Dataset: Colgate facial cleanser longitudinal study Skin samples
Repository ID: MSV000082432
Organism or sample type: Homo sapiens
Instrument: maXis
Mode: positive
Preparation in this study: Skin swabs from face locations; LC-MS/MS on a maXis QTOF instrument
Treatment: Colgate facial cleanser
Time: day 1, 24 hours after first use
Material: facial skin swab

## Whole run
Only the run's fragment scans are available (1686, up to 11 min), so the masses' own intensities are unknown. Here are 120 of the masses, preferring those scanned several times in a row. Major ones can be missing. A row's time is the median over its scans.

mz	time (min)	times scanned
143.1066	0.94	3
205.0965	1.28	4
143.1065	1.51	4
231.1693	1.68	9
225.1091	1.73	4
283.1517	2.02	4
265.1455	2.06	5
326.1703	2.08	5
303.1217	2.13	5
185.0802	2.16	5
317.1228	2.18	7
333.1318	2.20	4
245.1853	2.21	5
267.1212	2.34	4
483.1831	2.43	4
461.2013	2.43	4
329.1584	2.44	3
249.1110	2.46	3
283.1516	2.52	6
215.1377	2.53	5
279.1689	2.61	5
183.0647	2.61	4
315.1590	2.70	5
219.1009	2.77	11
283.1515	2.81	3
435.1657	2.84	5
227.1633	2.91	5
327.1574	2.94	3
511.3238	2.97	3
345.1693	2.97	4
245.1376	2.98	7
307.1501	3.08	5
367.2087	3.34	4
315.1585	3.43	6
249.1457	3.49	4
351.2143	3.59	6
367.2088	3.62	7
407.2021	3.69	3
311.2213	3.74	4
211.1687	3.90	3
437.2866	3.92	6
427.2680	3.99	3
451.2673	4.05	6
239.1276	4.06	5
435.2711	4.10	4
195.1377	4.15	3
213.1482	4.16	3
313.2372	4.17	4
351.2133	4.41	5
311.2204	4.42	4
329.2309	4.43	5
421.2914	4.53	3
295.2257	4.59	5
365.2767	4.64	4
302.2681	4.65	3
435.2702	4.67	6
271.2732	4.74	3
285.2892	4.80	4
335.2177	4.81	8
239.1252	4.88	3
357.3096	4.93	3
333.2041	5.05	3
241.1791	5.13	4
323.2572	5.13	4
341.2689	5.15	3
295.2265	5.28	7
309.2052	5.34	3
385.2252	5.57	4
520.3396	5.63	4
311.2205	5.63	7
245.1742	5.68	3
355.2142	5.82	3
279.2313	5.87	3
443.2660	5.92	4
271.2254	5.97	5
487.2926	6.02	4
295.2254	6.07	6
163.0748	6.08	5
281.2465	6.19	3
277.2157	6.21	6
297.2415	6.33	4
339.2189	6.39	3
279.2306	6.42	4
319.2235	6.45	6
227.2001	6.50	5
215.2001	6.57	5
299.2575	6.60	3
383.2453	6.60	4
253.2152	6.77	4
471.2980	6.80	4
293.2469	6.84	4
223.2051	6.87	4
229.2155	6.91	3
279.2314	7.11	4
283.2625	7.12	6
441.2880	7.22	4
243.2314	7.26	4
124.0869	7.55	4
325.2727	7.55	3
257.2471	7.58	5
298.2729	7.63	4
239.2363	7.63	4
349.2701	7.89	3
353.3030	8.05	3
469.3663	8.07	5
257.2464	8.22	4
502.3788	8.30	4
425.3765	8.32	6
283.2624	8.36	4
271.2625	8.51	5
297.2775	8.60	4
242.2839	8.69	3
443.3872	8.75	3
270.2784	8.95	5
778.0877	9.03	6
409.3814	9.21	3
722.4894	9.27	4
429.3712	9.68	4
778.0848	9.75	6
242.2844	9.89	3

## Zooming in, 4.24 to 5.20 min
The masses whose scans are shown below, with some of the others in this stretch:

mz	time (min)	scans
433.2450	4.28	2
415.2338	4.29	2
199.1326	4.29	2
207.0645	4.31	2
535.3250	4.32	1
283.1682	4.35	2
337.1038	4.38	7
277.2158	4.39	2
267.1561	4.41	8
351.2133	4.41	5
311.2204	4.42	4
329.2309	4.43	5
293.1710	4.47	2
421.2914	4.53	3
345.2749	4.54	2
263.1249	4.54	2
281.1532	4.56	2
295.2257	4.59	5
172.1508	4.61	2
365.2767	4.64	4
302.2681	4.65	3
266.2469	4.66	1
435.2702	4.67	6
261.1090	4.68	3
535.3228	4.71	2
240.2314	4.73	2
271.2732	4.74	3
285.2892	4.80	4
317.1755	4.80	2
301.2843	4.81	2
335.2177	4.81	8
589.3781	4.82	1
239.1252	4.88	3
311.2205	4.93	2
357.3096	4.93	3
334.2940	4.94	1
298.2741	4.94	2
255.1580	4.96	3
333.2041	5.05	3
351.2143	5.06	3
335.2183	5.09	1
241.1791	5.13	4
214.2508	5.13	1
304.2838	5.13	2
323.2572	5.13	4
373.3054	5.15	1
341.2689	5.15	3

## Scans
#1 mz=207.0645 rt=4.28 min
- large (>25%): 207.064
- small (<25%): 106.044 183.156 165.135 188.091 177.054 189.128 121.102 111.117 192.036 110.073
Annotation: Best ion formula, uncertain: C11H11O4+. This scan alone may not settle the call.

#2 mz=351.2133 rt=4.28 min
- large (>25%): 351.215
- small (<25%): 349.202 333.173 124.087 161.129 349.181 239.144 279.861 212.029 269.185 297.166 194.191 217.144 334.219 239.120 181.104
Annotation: Best ion formula, uncertain: C20H31O5+. This scan alone may not settle the call.

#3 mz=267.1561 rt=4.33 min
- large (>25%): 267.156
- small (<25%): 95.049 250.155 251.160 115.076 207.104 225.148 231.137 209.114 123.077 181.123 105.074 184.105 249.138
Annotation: Best ion formula, uncertain: C13H24NaO4+. Estimated probability 0.64.
Peak assignments: 95.049 C6H7O+; 115.076 C6H11O2+; 123.077 C6H12NaO+; 181.123 C11H17O2+; 209.114 C10H18NaO3+ (loss of C3H6O); 225.148 C13H21O3+; 267.156 C13H24NaO4+ (precursor)

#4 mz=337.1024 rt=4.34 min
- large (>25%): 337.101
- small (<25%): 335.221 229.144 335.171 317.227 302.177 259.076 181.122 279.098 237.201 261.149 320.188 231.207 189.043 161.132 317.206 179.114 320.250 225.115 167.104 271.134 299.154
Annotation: Best ion formula, uncertain: C18H18NaO5+. Another ion of the same compound would help confirm this.

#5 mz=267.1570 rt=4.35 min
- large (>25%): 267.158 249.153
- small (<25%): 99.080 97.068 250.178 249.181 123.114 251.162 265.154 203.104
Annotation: Best ion formula, uncertain: C15H23O4+. This scan alone may not settle the call.

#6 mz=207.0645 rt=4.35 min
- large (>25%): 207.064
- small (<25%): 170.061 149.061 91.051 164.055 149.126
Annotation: Best ion formula, uncertain: C11H11O4+.

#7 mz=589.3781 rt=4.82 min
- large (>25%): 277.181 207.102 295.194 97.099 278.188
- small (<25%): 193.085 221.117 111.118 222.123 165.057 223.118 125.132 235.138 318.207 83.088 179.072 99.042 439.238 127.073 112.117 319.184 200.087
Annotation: Composition C28H61O8S2+; not identified further. Estimated probability 0.96.
Peak assignments: 111.118 C8H15+; 125.132 C9H17+; 165.057 C6H13O3S+; 179.072 C7H15O3S+; 193.085 C11H13O3+; 207.102 C12H15O3+; 221.117 C13H17O3+; 295.194 C14H31O4S+

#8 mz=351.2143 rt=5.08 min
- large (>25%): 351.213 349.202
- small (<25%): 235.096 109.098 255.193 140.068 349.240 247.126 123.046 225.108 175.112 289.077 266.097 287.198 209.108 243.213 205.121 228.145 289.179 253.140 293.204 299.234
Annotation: Best ion formula, uncertain: C20H31O5+. This scan alone may not settle the call.

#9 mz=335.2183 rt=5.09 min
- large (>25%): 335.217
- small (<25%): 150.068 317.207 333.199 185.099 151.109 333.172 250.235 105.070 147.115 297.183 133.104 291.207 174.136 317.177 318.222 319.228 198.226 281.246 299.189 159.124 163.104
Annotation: Best ion formula, uncertain: C18H32NaO4+.

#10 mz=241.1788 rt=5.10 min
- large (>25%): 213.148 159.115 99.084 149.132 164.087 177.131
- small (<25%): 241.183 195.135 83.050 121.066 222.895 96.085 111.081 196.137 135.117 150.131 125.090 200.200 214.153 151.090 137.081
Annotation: Best ion formula, uncertain: C14H25O3+.

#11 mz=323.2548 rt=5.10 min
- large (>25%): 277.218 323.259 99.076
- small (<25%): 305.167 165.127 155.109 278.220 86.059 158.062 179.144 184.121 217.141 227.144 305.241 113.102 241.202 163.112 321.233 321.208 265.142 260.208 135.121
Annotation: Composition C20H35O3+; not identified further. This scan alone may not settle the call. Some main peaks are unassigned, so the spectrum may be mixed.

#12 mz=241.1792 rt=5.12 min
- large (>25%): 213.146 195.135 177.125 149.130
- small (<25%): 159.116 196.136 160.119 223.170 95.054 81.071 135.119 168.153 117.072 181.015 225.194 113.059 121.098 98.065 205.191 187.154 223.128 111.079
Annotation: Ion C14H25O3+, likely [M+H]+ of C14H24O3; structure open. Some main peaks are unassigned, so the spectrum may be mixed.

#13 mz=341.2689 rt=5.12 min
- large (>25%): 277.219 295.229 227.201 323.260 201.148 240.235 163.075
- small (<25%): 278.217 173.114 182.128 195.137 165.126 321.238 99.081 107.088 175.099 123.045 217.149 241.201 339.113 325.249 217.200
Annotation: Best ion formula, uncertain: C20H37O4+. Some main peaks are unassigned, so the spectrum may be mixed.

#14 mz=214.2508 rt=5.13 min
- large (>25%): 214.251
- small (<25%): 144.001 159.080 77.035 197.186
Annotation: Best ion formula, uncertain: C14H32N+. This scan alone may not settle the call.

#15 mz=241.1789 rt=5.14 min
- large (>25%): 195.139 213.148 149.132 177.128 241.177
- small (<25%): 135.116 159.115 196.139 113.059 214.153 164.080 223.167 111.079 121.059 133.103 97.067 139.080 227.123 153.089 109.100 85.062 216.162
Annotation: Ion C14H25O3+, likely [M+H]+ of C14H24O3; structure open. Estimated probability 0.73.
Chance of each structure for C14H24O3 [M+H]+: ethyl 7-(2-oxocyclopentyl)heptanoate, CCOC(=O)CCCCCCC1CCCC1=O 0.26; ethyl 6-(2-oxocyclohexyl)hexanoate, CCOC(=O)CCCCCC1CCCCC1=O 0.04; not listed 0.70
Peak assignments: 109.100 C8H13+; 111.079 C7H11O+; 113.059 C6H9O2+; 135.116 C10H15+; 149.132 C11H17+ (loss of C3H8O3); 159.115 C12H15+; 177.128 C12H17O+; 195.139 C12H19O2+ (loss of C2H6O); 213.148 C12H21O3+ (loss of C2H4)

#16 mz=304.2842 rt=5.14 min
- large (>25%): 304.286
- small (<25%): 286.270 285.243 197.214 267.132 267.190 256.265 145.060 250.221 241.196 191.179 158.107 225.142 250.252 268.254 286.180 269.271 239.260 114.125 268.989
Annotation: Best ion formula, uncertain: C17H38NO3+. This scan alone may not settle the call.

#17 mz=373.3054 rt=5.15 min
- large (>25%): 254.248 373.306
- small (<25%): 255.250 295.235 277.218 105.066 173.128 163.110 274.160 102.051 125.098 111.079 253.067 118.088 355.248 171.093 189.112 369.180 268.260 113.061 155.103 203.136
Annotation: [M+H]+ of C20H40N2O4; a weak lead is CCCCCCCCCCCCCC(=O)NCCN(CCO)CC(=O)O or something close to it. Estimated probability 0.56. Class: Carboxylic acids and derivatives. This scan alone may not settle the call.
Peak assignments: 254.248 C16H32NO+; 277.218 C18H29O2+; 373.306 C20H41N2O4+ (precursor)

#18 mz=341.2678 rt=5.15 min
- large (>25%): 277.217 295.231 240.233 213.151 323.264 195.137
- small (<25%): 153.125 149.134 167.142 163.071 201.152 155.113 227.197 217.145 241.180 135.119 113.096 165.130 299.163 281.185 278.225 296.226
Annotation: Best ion formula, uncertain: C20H37O4+. Some main peaks are unassigned, so the spectrum may be mixed.

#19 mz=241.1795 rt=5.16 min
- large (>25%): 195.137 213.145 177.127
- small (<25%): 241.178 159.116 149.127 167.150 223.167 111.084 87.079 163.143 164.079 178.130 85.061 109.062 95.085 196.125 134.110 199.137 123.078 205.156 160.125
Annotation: Ion C14H25O3+, likely [M+H]+ of C14H24O3; structure open. Estimated probability 0.71.
Peak assignments: 87.079 C5H11O+; 95.085 C7H11+; 159.116 C12H15+; 177.127 C12H17O+; 195.137 C12H19O2+ (loss of C2H6O); 223.167 C14H23O2+ (loss of H2O); 241.178 C14H25O3+ (precursor)

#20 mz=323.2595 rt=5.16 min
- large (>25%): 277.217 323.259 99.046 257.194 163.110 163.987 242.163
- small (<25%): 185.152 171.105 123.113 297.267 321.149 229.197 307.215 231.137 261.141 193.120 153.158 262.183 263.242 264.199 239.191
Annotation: Composition C20H35O3+; not identified further. This scan alone may not settle the call. Some main peaks are unassigned, so the spectrum may be mixed.

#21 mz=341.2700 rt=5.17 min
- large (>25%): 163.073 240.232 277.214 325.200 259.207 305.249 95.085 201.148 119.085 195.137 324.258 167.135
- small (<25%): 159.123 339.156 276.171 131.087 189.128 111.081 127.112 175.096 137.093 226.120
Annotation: Best ion formula, uncertain: C20H37O4+. This scan alone may not settle the call.

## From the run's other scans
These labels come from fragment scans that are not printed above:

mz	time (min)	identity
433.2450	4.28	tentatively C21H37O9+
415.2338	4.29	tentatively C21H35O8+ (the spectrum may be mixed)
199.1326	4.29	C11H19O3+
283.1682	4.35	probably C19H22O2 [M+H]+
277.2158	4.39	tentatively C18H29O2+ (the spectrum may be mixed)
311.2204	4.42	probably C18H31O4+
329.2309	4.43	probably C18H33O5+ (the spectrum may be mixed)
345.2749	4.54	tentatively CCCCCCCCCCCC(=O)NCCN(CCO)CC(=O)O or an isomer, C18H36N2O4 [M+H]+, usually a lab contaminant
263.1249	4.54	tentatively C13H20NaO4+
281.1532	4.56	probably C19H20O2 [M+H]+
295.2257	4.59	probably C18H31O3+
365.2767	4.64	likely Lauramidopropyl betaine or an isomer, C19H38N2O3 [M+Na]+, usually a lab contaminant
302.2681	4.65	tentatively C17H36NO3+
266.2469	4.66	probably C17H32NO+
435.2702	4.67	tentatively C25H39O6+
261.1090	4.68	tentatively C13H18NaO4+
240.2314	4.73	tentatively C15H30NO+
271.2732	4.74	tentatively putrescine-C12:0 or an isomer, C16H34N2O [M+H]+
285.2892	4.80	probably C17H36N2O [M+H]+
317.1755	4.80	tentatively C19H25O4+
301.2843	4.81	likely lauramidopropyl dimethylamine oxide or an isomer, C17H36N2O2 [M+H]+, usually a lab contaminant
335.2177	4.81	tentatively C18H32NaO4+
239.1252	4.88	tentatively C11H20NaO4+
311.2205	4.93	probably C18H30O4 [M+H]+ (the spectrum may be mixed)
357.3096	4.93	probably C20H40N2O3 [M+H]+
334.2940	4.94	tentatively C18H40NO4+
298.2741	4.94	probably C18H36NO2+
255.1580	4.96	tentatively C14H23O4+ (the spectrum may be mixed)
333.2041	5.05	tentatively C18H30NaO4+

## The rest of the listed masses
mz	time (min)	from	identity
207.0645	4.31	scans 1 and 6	tentatively C11H11O4+
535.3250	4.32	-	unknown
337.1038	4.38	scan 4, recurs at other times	tentatively C18H18NaO5+ (perhaps background, or a peak's tail)
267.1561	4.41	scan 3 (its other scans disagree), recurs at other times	tentatively C13H24NaO4+ (perhaps background, or a peak's tail)
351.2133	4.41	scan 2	tentatively C20H31O5+
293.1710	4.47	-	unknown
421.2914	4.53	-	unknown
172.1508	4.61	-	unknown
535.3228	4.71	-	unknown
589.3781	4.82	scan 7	C28H61O8S2+
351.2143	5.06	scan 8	tentatively C20H31O5+
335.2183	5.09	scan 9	tentatively C18H32NaO4+
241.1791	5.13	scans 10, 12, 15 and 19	probably C14H24O3 [M+H]+ (the spectrum may be mixed)
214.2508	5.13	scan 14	tentatively C14H32N+
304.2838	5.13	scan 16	tentatively C17H38NO3+
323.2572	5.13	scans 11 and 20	probably C20H35O3+ (the spectrum may be mixed)
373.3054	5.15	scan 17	tentatively CCCCCCCCCCCCCC(=O)NCCN(CCO)CC(=O)O or an isomer, C20H40N2O4 [M+H]+, usually a lab contaminant
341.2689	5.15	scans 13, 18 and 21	tentatively C20H37O4+ (the spectrum may be mixed)